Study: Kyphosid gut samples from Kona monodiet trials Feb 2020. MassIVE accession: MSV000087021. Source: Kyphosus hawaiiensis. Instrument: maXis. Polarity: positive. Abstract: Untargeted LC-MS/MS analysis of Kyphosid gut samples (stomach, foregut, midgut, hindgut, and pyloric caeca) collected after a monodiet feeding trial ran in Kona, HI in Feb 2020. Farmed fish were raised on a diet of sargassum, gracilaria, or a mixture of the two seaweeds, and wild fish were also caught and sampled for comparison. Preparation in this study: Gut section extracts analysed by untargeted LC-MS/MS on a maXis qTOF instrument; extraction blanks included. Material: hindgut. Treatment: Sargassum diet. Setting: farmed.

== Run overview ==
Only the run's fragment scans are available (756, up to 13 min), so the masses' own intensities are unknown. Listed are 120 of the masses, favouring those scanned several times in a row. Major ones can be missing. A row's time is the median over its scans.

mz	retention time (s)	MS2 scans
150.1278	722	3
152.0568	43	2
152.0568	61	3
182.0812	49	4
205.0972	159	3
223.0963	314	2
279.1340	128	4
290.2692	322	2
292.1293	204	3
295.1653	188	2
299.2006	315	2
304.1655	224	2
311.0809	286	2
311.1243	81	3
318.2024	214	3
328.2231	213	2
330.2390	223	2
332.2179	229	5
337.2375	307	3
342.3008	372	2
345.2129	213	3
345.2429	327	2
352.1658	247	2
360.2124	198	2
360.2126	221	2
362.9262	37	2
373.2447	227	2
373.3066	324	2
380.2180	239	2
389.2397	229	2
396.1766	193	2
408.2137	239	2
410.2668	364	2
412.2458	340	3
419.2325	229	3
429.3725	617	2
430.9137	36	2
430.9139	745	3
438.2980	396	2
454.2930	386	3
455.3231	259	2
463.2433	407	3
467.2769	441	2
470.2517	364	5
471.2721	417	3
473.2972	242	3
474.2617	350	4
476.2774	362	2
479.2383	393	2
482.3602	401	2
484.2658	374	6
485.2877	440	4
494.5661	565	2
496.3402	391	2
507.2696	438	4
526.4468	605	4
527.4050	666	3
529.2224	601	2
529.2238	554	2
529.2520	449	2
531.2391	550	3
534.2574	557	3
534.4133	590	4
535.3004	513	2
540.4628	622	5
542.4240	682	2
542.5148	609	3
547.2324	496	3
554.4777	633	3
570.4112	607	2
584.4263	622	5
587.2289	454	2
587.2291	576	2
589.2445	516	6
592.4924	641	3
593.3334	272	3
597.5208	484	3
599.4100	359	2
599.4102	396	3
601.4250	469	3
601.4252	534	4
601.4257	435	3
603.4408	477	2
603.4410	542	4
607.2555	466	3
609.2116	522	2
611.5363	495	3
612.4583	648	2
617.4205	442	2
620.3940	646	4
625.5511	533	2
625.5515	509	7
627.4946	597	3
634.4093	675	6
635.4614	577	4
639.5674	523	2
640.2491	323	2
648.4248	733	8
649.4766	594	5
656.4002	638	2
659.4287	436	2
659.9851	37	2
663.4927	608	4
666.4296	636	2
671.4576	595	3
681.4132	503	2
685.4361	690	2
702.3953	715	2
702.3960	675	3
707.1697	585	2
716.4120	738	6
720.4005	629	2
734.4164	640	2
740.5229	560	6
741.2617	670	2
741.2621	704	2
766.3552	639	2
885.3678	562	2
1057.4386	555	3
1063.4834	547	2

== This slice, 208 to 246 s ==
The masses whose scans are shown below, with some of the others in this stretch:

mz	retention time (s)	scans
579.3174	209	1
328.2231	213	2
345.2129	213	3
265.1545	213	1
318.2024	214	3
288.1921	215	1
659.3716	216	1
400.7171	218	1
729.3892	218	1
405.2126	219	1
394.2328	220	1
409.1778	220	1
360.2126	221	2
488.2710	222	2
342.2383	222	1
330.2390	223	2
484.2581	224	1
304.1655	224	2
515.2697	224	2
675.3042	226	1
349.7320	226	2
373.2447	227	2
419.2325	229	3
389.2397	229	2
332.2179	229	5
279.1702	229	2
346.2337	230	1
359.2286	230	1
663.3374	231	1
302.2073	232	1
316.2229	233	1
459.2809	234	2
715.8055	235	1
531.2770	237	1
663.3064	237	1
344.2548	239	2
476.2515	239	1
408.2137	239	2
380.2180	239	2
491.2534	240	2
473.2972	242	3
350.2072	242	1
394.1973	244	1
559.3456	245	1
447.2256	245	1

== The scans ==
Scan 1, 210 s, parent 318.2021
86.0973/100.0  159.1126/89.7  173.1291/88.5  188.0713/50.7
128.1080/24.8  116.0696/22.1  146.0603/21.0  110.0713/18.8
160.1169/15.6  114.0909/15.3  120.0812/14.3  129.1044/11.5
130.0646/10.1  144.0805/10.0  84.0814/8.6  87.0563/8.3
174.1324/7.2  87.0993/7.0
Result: Ion C14H28N3O5+, likely [M+H]+ of C14H27N3O5; structure open. (p = 0.94).
Peaks: m/z 84.0814 C5H10N+ | m/z 86.0973 C5H12N+ | m/z 87.0563 C3H7N2O+ | m/z 110.0713 C5H8N3+ | m/z 114.0909 C6H12NO+ | m/z 120.0812 C8H10N+ | m/z 128.1080 C7H14NO+ (C7H14N2O4 lost) | m/z 130.0646 C9H8N+ | m/z 144.0805 C10H10N+ | m/z 146.0603 C9H8NO+ | m/z 159.1126 C7H15N2O2+ (C7H13NO3 lost) | m/z 173.1291 C8H17N2O2+ (C6H11NO3 lost)

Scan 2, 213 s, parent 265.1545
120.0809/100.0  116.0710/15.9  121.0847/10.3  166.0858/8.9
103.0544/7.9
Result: Ion C14H21N2O3+, likely [M+H]+ of C14H20N2O3; structure open. (p = 0.99).
Peaks: m/z 103.0544 C8H7+ (C6H14N2O3 lost) | m/z 116.0710 C5H10NO2+ (C9H11NO lost) | m/z 120.0809 C8H10N+ (C6H11NO3 lost) | m/z 166.0858 C9H12NO2+ (C5H9NO lost)

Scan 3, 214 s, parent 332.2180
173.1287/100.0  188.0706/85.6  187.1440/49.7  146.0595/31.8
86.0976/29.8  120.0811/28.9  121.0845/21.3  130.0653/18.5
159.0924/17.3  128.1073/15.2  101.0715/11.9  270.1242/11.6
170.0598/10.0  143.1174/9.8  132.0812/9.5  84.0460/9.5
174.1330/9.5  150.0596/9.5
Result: Ion C15H30N3O5+, likely [M+H]+ of C15H29N3O5; structure open. This scan alone may not settle the call. (p = 0.92).
Peaks: m/z 86.0976 C5H12N+ | m/z 101.0715 C4H9N2O+ | m/z 120.0811 C8H10N+ | m/z 128.1073 C7H14NO+ | m/z 130.0653 C9H8N+ | m/z 132.0812 C9H10N+ | m/z 143.1174 C7H15N2O+ (C8H15NO4 lost) | m/z 146.0595 C9H8NO+ | m/z 159.0924 C10H11N2+ | m/z 170.0598 C11H8NO+ | m/z 173.1287 C8H17N2O2+ (C7H13NO3 lost) | m/z 187.1440 C9H19N2O2+ (C6H11NO3 lost)

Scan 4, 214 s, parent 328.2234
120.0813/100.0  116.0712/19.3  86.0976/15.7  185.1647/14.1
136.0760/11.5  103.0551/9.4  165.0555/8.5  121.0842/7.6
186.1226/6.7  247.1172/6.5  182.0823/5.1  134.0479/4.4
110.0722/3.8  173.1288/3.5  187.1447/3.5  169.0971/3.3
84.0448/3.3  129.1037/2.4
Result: Ion C16H30N3O4+, likely [M+H]+ of C16H29N3O4; structure open. (p = 0.94). Likely class: Carboxylic acids and derivatives.
Chance of each structure for C16H29N3O4 [M+H]+: 0.15 Val-Ile-Pro, CCC(C)C(NC(=O)C(N)C(C)C)C(=O)N1CCCC1C(=O)O | 0.14 Val-Leu-Pro, CC(C)CC(NC(=O)C(N)C(C)C)C(=O)N1CCCC1C(=O)O | 0.08 Leu-Val-Pro, CC(C)CC(N)C(=O)NC(C(=O)N1CCCC1C(=O)O)C(C)C | 0.05 Ile-Val-Pro, CCC(C)C(N)C(=O)NC(C(=O)N1CCCC1C(=O)O)C(C)C | 0.58 not listed
Peaks: m/z 86.0976 C5H12N+ | m/z 103.0551 C8H7+ | m/z 116.0712 C5H10NO2+ | m/z 120.0813 C8H10N+ | m/z 136.0760 C8H10NO+ (C8H20N2O3 lost) | m/z 165.0555 C9H9O3+ | m/z 182.0823 C9H12NO3+ (C7H18N2O lost) | m/z 185.1647 C10H21N2O+ (C6H9NO3 lost)

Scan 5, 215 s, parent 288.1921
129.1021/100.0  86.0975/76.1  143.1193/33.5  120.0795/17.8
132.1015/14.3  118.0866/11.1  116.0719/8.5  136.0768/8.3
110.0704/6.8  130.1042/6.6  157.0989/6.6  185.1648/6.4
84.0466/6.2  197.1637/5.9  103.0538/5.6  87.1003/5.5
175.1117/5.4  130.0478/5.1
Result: Best ion formula, uncertain: C13H26N3O4+. The call may need more than this one scan. (p = 0.59).
Peaks: m/z 86.0975 C5H12N+ | m/z 103.0538 C8H7+ | m/z 118.0866 C5H12NO2+ (C8H14N2O2 lost) | m/z 129.1021 C6H13N2O+ (C7H13NO3 lost) | m/z 132.1015 C6H14NO2+ (C7H12N2O2 lost) | m/z 136.0768 C8H10NO+ | m/z 175.1117 C12H15O+ | m/z 185.1648 C10H21N2O+ (C3H5NO3 lost)

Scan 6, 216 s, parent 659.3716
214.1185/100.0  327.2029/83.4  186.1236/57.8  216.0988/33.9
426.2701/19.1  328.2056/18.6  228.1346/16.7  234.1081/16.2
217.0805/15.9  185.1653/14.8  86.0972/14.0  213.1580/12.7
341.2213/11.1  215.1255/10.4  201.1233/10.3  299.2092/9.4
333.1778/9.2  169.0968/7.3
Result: Best ion formula, uncertain: C28H51N8O10+. (p = 0.51).
Peaks: m/z 86.0972 C5H12N+ | m/z 169.0968 C8H13N2O2+ | m/z 185.1653 C10H21N2O+ | m/z 186.1236 C8H16N3O2+ | m/z 201.1233 C9H17N2O3+ | m/z 214.1185 C9H16N3O3+ | m/z 215.1255 C7H15N6O2+ | m/z 228.1346 C10H18N3O3+ | m/z 299.2092 C14H27N4O3+ | m/z 333.1778 C13H25N4O6+ | m/z 341.2213 C17H25N8+ | m/z 426.2701 C19H40NO9+

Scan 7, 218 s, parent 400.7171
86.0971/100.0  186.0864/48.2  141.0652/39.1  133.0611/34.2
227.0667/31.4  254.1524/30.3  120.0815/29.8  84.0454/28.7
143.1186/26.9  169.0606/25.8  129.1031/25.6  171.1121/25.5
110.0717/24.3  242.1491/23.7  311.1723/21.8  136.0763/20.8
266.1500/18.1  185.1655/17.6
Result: Small ions: 143.1186 C7H15N2O+, 136.0763 C8H10NO+, 129.1031 C6H13N2O+, 120.0815 C8H10N+, 110.0717 C5H8N3+, 86.0971 C5H12N+. Formula: undetermined. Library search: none.

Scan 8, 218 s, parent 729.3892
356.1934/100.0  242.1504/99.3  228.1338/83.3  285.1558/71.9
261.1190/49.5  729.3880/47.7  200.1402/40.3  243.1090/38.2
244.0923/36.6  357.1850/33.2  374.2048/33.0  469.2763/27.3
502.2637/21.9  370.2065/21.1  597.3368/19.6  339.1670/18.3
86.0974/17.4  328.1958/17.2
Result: Best ion formula, uncertain: C30H53N10O11+. (p = 0.55).
Peaks: m/z 86.0974 C5H12N+ | m/z 200.1402 C9H18N3O2+ | m/z 228.1338 C8H16N6O2+• | m/z 242.1504 C11H20N3O3+ | m/z 244.0923 C7H12N6O4+• | m/z 261.1190 C7H15N7O4+• | m/z 469.2763 C20H41N2O10+ | m/z 502.2637 C20H36N7O8+ | m/z 597.3368 C26H45N8O8+ (C4H8N2O3 lost) | m/z 729.3880 precursor

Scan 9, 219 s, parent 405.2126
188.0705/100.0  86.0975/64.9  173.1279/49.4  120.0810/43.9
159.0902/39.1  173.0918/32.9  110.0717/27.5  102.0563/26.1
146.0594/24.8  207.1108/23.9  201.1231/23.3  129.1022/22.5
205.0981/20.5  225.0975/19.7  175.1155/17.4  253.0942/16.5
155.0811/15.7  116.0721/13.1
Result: Small ions: 129.1022 C6H13N2O+, 120.0810 C8H10N+, 110.0717 C5H8N3+. Formula: undetermined. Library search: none.

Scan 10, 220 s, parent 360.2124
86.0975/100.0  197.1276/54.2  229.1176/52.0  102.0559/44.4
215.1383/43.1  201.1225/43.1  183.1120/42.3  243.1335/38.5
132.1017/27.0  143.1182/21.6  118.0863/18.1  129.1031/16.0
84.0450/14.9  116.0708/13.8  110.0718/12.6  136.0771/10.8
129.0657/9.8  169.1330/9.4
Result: Best ion formula, uncertain: C16H30N3O6+. This scan alone may not settle the call.

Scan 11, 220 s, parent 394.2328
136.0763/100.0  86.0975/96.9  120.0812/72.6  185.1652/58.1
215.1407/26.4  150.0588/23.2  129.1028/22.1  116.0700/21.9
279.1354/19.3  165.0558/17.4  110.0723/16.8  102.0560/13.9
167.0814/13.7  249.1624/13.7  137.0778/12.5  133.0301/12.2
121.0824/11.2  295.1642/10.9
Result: Tentatively Leu-Val-Tyr, CC(C)CC(N)C(=O)NC(C(=O)NC(Cc1ccc(O)cc1)C(=O)O)C(C)C or a related isomer (C20H31N3O5, [M+H]+). (p = 0.51).
Peaks: m/z 86.0975 C5H12N+ | m/z 102.0560 C4H8NO2+ | m/z 110.0723 C5H8N3+ | m/z 116.0700 C5H10NO2+ | m/z 120.0812 C8H10N+ | m/z 129.1028 C6H13N2O+ | m/z 136.0763 C8H10NO+ | m/z 165.0558 C9H9O3+ | m/z 167.0814 C8H11N2O2+ | m/z 185.1652 C10H21N2O+ | m/z 279.1354 C14H19N2O4+ (C6H13NO lost)

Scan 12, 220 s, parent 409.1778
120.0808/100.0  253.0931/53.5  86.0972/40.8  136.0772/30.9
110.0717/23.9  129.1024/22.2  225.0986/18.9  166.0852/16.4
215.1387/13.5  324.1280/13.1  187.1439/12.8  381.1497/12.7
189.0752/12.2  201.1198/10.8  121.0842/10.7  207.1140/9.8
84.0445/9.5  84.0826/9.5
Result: Small ions: 129.1024 C6H13N2O+, 120.0808 C8H10N+, 110.0717 C5H8N3+, 84.0445 C4H6NO+. Formula: undetermined. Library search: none.

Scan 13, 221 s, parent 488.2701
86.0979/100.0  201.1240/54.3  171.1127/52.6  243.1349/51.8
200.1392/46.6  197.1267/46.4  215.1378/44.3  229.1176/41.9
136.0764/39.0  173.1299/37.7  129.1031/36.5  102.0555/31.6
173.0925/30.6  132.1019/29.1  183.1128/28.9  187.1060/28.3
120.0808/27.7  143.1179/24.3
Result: Small ions: 173.0925 C7H13N2O3+, 143.1179 C7H15N2O+, 136.0764 C8H10NO+, 132.1019 C6H14NO2+, 129.1031 C6H13N2O+, 120.0808 C8H10N+, 102.0555 C4H8NO2+. Formula: undetermined. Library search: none.

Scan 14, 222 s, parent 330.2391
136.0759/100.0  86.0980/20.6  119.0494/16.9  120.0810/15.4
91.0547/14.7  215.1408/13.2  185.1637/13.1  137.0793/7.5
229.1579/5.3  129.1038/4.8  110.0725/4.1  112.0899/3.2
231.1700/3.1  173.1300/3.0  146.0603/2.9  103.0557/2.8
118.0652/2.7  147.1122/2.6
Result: Tentatively Ile-Val-Val, CCC(C)C(N)C(=O)NC(C(=O)NC(C(=O)O)C(C)C)C(C)C or a related isomer (C16H31N3O4, [M+H]+). This scan alone may not settle the call. (p = 0.51).
Chance of each structure for C16H31N3O4 [M+H]+: 0.16 Ile-Val-Val, CCC(C)C(N)C(=O)NC(C(=O)NC(C(=O)O)C(C)C)C(C)C | 0.08 Leu-Val-Val, CC(C)CC(N)C(=O)NC(C(=O)NC(C(=O)O)C(C)C)C(C)C | 0.03 Val-Leu-Val, CC(C)CC(NC(=O)C(N)C(C)C)C(=O)NC(C(=O)O)C(C)C | 0.73 not listed
Peaks: m/z 91.0547 C7H7+ | m/z 110.0725 C5H8N3+ | m/z 119.0494 C8H7O+ | m/z 120.0810 C8H10N+ | m/z 136.0759 C8H10NO+

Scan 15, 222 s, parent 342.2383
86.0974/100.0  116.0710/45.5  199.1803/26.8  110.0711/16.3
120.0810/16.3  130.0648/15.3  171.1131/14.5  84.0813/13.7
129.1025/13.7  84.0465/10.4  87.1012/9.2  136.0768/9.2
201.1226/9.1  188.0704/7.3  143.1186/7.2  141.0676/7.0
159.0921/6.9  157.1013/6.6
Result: Small ions: 171.1131 C8H15N2O2+, 143.1186 C7H15N2O+, 129.1025 C6H13N2O+, 120.0810 C8H10N+, 116.0710 C5H10NO2+, 110.0711 C5H8N3+, 84.0813 C5H10N+. Formula: undetermined. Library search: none.

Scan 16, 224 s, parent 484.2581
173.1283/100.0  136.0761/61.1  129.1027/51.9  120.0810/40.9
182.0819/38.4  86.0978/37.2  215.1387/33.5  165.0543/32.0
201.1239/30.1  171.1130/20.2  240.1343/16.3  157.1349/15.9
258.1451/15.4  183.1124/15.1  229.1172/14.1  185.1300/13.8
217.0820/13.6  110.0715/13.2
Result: Small ions: 171.1130 C8H15N2O2+, 136.0761 C8H10NO+, 129.1027 C6H13N2O+, 120.0810 C8H10N+, 110.0715 C5H8N3+. Formula: undetermined. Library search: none.

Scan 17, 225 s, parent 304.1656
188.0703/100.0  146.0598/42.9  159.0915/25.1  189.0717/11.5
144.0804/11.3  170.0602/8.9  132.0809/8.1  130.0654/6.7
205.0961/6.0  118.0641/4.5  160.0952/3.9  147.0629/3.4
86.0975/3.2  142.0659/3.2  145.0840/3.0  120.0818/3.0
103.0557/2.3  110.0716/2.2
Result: Tentatively Val-trp, CC(C)C(N)C(=O)NC(Cc1c[nH]c2ccccc12)C(=O)O or a related isomer (C16H21N3O3, [M+H]+). (p = 0.63). Likely class: Carboxylic acids and derivatives.
Peaks: m/z 130.0654 C9H8N+ (C7H14N2O3 lost) | m/z 132.0809 C9H10N+ (C7H12N2O3 lost) | m/z 144.0804 C10H10N+ (C6H12N2O3 lost) | m/z 146.0598 C9H8NO+ (C7H14N2O2 lost) | m/z 159.0915 C10H11N2+ (C6H11NO3 lost) | m/z 170.0602 C11H8NO+ (C5H14N2O2 lost) | m/z 188.0703 C11H10NO2+ (C5H12N2O lost)

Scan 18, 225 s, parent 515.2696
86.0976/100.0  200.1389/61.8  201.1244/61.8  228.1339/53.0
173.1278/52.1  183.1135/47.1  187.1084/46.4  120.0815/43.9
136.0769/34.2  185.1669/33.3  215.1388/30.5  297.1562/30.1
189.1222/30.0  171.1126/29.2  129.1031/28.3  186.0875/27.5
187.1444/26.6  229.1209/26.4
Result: Small ions: 129.1031 C6H13N2O+, 120.0815 C8H10N+. Formula: undetermined. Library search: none.

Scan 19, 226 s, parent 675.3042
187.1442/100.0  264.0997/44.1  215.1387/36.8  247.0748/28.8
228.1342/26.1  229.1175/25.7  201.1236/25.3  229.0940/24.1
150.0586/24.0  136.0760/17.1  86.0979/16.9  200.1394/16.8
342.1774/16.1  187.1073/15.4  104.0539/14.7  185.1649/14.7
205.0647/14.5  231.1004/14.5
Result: Small ions: 136.0760 C8H10NO+. Formula: undetermined. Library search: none.

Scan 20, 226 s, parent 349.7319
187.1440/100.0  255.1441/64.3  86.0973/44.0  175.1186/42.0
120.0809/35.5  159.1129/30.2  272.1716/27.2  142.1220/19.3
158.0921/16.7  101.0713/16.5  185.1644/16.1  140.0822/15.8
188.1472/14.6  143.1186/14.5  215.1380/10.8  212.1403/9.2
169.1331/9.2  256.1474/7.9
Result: Small ions: 143.1186 C7H15N2O+, 140.0822 C6H10N3O+, 120.0809 C8H10N+, 101.0713 C4H9N2O+. Formula: undetermined. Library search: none.

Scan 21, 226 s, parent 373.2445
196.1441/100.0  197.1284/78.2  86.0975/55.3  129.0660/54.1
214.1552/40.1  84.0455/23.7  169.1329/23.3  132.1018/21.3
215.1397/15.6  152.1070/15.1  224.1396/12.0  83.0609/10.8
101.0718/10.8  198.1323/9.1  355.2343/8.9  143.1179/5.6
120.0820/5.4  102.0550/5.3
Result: Ion C17H33N4O5+, likely [M+H]+ of C17H32N4O5; structure open. (p = 0.99).
Chance of each structure for C17H32N4O5 [M+H]+: 0.13 Gln-Ile-Leu, CCC(C)C(NC(=O)C(N)CCC(N)=O)C(=O)NC(CC(C)C)C(=O)O | 0.12 Gln-Leu-Leu, CC(C)CC(NC(=O)C(CC(C)C)NC(=O)C(N)CCC(N)=O)C(=O)O | 0.08 Gln-Leu-Ile, CCC(C)C(NC(=O)C(CC(C)C)NC(=O)C(N)CCC(N)=O)C(=O)O | 0.06 Gln-Ile-Ile, CCC(C)C(NC(=O)C(NC(=O)C(N)CCC(N)=O)C(C)CC)C(=O)O | 0.61 not listed
Peaks: m/z 83.0609 C4H7N2+ | m/z 84.0455 C4H6NO+ | m/z 86.0975 C5H12N+ | m/z 101.0718 C4H9N2O+ | m/z 102.0550 C4H8NO2+ | m/z 120.0820 C8H10N+ | m/z 129.0660 C5H9N2O2+ | m/z 132.1018 C6H14NO2+ | m/z 143.1179 C7H15N2O+ | m/z 152.1070 C9H14NO+ | m/z 196.1441 C10H18N3O+ (C7H15NO4 lost) | m/z 197.1284 C10H17N2O2+ (C7H16N2O3 lost) | m/z 214.1552 C10H20N3O2+ (C7H13NO3 lost) | m/z 215.1397 C10H19N2O3+ (C7H14N2O2 lost) | m/z 224.1396 C11H18N3O2+ (C6H15NO3 lost) | m/z 355.2343 C17H31N4O4+ (H2O lost)

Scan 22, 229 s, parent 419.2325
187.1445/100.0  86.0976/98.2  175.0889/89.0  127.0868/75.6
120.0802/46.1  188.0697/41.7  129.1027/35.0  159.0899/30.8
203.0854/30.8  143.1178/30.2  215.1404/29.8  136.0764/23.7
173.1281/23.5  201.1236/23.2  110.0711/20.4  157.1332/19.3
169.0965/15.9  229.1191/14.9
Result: Ion C18H35N4O5S+, likely [M+H]+ of C18H34N4O5S; structure open. This scan alone may not settle the call. (p = 0.77).
Chance of each structure for C18H34N4O5S [M+H]+: 0.11 CSCCC(NC(=O)C(C)N)C(=O)NC(C(=O)NC(C(=O)O)C(C)C)C(C)C (in silico) | 0.89 not listed
Peaks: m/z 86.0976 C5H12N+ | m/z 110.0711 C5H8N3+ | m/z 120.0802 C8H10N+ | m/z 127.0868 C6H11N2O+ | m/z 129.1027 C6H13N2O+ | m/z 136.0764 C8H10NO+ | m/z 143.1178 C7H15N2O+ | m/z 157.1332 C8H17N2O+ | m/z 173.1281 C8H17N2O2+ | m/z 187.1445 C9H19N2O2+ | m/z 188.0697 C9H8N4O+• | m/z 201.1236 C9H17N2O3+ | m/z 215.1404 C10H19N2O3+ | m/z 229.1191 C10H17N2O4+ (C8H18N2OS lost)

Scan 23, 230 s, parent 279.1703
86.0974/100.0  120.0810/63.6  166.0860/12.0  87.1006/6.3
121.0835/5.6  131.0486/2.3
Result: Tentatively H-Leu-Phe-OH, CC(C)CC(N)C(=O)NC(Cc1ccccc1)C(=O)O or a related isomer (C15H22N2O3, [M+H]+). (p = 0.53). Likely class: Carboxylic acids and derivatives.
Peaks: m/z 86.0974 C5H12N+ (C10H11NO3 lost) | m/z 120.0810 C8H10N+ (C7H13NO3 lost) | m/z 166.0860 C9H12NO2+ (C6H11NO lost)

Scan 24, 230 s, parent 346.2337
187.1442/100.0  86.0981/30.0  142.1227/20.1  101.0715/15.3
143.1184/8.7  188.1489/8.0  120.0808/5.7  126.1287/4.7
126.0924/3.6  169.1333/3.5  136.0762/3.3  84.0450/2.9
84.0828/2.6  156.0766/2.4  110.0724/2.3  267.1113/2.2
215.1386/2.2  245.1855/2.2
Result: Ion C16H32N3O5+, likely [M+H]+ of C16H31N3O5; structure open. (p = 0.99). Likely class: Polypeptides.
Chance of each structure for C16H31N3O5 [M+H]+: 0.10 Thr-Ile-Leu, CCC(C)C(NC(=O)C(N)C(C)O)C(=O)NC(CC(C)C)C(=O)O | 0.08 Thr-Ile-Ile, CCC(C)C(NC(=O)C(NC(=O)C(N)C(C)O)C(C)CC)C(=O)O | 0.05 Thr-Leu-Ile, CCC(C)C(NC(=O)C(CC(C)C)NC(=O)C(N)C(C)O)C(=O)O | 0.04 Thr-Leu-Leu, CC(C)CC(NC(=O)C(CC(C)C)NC(=O)C(N)C(C)O)C(=O)O | 0.73 not listed
Peaks: m/z 101.0715 C4H9N2O+ | m/z 120.0808 C8H10N+ | m/z 126.1287 C8H16N+ | m/z 142.1227 C8H16NO+ | m/z 143.1184 C7H15N2O+ | m/z 187.1442 C9H19N2O2+ (C7H13NO3 lost)

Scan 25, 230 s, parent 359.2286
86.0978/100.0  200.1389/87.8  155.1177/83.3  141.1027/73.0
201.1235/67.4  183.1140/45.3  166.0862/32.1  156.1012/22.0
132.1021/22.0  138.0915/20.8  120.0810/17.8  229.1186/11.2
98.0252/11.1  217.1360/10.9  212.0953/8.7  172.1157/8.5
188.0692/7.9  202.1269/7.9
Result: Ion formula C16H31N4O5+; adduct and structure open. (p = 1.00). Likely class: Polypeptides.
Peaks: m/z 120.0810 C8H10N+ | m/z 132.1021 C6H14NO2+ | m/z 138.0915 C8H12NO+ | m/z 141.1027 C7H13N2O+ | m/z 155.1177 C8H15N2O+ | m/z 166.0862 C9H12NO2+ (C7H19N3O3 lost) | m/z 183.1140 C9H15N2O2+ (C7H16N2O3 lost) | m/z 200.1389 C9H18N3O2+ (C7H13NO3 lost) | m/z 201.1235 C9H17N2O3+ (C7H14N2O2 lost) | m/z 229.1186 C10H17N2O4+ (C6H14N2O lost)

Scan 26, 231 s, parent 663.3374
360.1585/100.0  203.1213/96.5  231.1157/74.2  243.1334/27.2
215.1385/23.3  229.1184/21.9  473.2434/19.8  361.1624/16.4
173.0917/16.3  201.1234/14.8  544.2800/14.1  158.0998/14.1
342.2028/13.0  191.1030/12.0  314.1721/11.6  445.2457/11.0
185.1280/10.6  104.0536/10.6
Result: Best ion formula, uncertain: C28H51N6O10S+. (p = 0.56).
Chance of each structure for C28H50N6O10S [M+H]+: 0.11 CCC(C)C(NC(=O)C(N)CC(=O)O)C(=O)NC(CCSC)C(=O)NC(C(=O)NC(C(=O)NC(CO)C(=O)O)C(C)C)C(C)C (in silico) | 0.89 not listed
Peaks: m/z 104.0536 C4H10NS+ | m/z 158.0998 C8H16NS+ | m/z 173.0917 C7H13N2O3+ | m/z 191.1030 C7H15N2O4+ | m/z 201.1234 C9H17N2O3+ | m/z 203.1213 C9H19N2OS+ | m/z 229.1184 C10H17N2O4+ | m/z 243.1334 C9H17N5O3+• | m/z 314.1721 C14H24N3O5+ | m/z 342.2028 C16H28N3O5+ | m/z 544.2800 C24H42N5O7S+ (C4H9NO3 lost)

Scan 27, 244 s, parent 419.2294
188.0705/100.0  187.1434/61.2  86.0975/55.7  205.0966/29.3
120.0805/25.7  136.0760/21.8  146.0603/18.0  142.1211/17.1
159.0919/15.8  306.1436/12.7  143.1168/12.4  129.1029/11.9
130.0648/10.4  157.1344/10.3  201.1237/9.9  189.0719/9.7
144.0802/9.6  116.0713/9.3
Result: Tentatively CCC(C)C(N)C(=O)NC(C(=O)NC(Cc1c[nH]c2ccccc12)C(=O)O)C(C)O or a related isomer (C21H30N4O5, [M+H]+). (p = 0.52). Likely class: Polypeptides.
Chance of each structure for C21H30N4O5 [M+H]+: 0.34 CCC(C)C(N)C(=O)NC(C(=O)NC(Cc1c[nH]c2ccccc12)C(=O)O)C(C)O | 0.03 CCC(C)C(NC(=O)C(N)C(C)O)C(=O)NC(Cc1c[nH]c2ccccc12)C(=O)O | 0.63 not listed
Peaks: m/z 86.0975 C5H12N+ | m/z 116.0713 C5H10NO2+ | m/z 120.0805 C8H10N+ | m/z 129.1029 C6H13N2O+ | m/z 130.0648 C9H8N+ | m/z 136.0760 C8H10NO+ | m/z 144.0802 C10H10N+ | m/z 146.0603 C9H8NO+ | m/z 157.1344 C8H17N2O+ | m/z 159.0919 C10H11N2+ | m/z 188.0705 C11H10NO2+ | m/z 201.1237 C9H17N2O3+

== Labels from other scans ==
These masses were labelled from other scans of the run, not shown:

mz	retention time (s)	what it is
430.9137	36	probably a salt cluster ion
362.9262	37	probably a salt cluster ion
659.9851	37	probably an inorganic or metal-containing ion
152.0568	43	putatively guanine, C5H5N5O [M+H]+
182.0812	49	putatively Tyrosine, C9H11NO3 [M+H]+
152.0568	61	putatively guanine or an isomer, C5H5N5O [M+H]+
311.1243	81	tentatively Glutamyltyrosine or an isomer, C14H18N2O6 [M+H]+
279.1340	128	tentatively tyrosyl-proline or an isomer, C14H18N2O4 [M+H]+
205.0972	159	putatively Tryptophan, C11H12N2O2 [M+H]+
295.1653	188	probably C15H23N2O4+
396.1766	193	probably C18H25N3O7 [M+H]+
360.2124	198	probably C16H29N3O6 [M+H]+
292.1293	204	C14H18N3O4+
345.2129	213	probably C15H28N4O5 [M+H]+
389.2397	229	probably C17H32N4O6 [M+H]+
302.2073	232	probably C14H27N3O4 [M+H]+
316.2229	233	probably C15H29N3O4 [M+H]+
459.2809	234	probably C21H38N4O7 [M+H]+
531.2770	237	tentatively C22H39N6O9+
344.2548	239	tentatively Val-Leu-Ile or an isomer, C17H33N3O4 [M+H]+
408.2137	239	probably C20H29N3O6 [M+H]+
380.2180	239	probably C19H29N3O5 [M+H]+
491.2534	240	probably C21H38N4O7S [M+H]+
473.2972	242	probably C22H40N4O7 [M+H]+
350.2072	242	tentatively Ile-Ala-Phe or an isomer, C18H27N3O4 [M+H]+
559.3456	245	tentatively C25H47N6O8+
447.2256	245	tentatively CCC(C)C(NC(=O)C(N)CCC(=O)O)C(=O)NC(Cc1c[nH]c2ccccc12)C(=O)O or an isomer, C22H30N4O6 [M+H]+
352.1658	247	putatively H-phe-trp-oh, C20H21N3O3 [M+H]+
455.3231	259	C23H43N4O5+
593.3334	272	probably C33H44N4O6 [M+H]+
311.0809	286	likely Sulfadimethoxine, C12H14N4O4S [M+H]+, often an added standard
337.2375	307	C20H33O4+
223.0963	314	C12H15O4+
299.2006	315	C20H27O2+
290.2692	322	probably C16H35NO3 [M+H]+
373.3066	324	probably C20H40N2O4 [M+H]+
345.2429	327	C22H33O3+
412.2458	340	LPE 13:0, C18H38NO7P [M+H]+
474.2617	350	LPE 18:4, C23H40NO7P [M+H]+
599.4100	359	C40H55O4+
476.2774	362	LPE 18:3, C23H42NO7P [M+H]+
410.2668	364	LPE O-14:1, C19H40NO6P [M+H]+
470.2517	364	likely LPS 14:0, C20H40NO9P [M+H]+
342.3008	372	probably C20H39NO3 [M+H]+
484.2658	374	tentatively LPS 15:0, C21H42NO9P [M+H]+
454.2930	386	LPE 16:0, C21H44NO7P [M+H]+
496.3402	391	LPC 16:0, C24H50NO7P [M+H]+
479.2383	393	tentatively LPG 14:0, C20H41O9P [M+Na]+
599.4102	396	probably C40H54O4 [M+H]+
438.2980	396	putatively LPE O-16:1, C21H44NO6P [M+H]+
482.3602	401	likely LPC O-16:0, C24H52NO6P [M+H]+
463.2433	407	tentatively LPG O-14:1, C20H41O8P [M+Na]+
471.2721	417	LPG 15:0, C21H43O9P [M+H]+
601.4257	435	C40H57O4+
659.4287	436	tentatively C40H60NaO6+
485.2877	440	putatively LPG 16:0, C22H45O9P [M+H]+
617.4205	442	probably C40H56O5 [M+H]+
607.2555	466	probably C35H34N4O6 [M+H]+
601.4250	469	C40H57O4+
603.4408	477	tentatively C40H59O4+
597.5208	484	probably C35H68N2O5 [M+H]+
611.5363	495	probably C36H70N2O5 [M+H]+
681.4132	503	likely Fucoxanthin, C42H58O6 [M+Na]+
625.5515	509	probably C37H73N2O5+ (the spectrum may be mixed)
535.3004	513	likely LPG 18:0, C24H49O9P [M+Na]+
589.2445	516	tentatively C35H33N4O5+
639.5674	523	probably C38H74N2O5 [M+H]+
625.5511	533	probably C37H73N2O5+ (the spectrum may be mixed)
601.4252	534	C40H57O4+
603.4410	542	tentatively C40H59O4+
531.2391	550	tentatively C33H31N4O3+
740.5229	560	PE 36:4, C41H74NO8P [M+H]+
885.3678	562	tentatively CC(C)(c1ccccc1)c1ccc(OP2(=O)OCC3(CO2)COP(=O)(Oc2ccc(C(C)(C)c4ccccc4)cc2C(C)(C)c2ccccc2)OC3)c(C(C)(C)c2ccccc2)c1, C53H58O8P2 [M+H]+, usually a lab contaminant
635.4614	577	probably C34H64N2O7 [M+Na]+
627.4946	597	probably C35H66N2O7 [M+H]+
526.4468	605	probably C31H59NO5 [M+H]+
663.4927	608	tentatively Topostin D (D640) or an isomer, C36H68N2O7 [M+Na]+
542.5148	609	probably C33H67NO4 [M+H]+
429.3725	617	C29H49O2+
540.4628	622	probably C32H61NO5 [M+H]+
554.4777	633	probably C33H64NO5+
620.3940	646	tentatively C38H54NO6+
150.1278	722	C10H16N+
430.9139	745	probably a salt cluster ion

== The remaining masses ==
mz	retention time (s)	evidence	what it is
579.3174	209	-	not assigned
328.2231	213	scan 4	probably C16H29N3O4 [M+H]+
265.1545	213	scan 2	probably C14H20N2O3 [M+H]+
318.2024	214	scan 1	probably C14H27N3O5 [M+H]+
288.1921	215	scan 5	tentatively C13H26N3O4+
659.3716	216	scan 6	tentatively C28H51N8O10+
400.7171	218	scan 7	not assigned
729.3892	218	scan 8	tentatively C30H53N10O11+
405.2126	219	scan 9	not assigned
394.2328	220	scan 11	tentatively Leu-Val-Tyr or an isomer, C20H31N3O5 [M+H]+
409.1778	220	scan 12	not assigned
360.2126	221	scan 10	tentatively C16H30N3O6+
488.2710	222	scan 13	not assigned
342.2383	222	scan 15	not assigned
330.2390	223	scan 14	tentatively Ile-Val-Val or an isomer, C16H31N3O4 [M+H]+
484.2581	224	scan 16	not assigned
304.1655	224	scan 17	tentatively Val-trp or an isomer, C16H21N3O3 [M+H]+
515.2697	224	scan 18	not assigned
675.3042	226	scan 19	not assigned
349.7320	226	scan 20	not assigned
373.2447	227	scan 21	probably C17H32N4O5 [M+H]+
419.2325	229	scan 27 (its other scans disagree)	tentatively CCC(C)C(N)C(=O)NC(C(=O)NC(Cc1c[nH]c2ccccc12)C(=O)O)C(C)O or an isomer, C21H30N4O5 [M+H]+
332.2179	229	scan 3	probably C15H29N3O5 [M+H]+
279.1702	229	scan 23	tentatively H-Leu-Phe-OH or an isomer, C15H22N2O3 [M+H]+
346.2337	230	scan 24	probably C16H31N3O5 [M+H]+
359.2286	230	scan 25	C16H31N4O5+
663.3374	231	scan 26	tentatively C28H51N6O10S+
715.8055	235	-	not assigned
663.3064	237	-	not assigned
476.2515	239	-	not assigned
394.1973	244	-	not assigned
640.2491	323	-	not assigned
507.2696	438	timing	probably [M+Na]+ of the molecule that gives 485.2877 (putatively LPG 16:0)
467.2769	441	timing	probably [M+H-H2O]+ of the molecule that gives 485.2877 (putatively LPG 16:0)
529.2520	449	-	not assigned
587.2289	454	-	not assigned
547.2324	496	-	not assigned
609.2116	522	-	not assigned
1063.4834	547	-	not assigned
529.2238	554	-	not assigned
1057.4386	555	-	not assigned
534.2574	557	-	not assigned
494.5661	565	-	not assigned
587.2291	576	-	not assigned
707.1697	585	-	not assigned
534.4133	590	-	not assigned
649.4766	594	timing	probably [M+Na]+ of the molecule that gives 627.4946 (C35H66N2O7)
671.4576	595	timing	probably [M+2Na-H]+ of the molecule that gives 627.4946 (C35H66N2O7)
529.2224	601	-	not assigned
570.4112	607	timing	probably [M+2Na-H]+ of the molecule that gives 526.4468 (C31H59NO5)
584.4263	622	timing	probably [M+2Na-H]+ of the molecule that gives 540.4628 (C32H61NO5)
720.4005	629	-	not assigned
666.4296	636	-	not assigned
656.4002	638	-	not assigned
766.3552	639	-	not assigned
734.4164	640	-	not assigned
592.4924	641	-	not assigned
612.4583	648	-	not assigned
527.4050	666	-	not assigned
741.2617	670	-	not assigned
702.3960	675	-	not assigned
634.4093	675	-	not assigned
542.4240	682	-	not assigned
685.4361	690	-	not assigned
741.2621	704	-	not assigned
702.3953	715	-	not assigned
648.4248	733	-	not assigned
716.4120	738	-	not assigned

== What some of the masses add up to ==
- At 440 s, 3 masses probably come from one molecule, putatively LPG 16:0 (C22H45O9P): 485.2877 [M+H]+, 507.2696 [M+Na]+ and 467.2769 [M+H-H2O]+.
- At 597 s, 3 masses probably come from one molecule, C35H66N2O7: 627.4946 [M+H]+, 649.4766 [M+Na]+ and 671.4576 [M+2Na-H]+.
- At 605 s, 2 masses probably come from one molecule, C31H59NO5: 526.4468 [M+H]+ and 570.4112 [M+2Na-H]+.
- At 622 s, 2 masses probably come from one molecule, C32H61NO5: 540.4628 [M+H]+ and 584.4263 [M+2Na-H]+.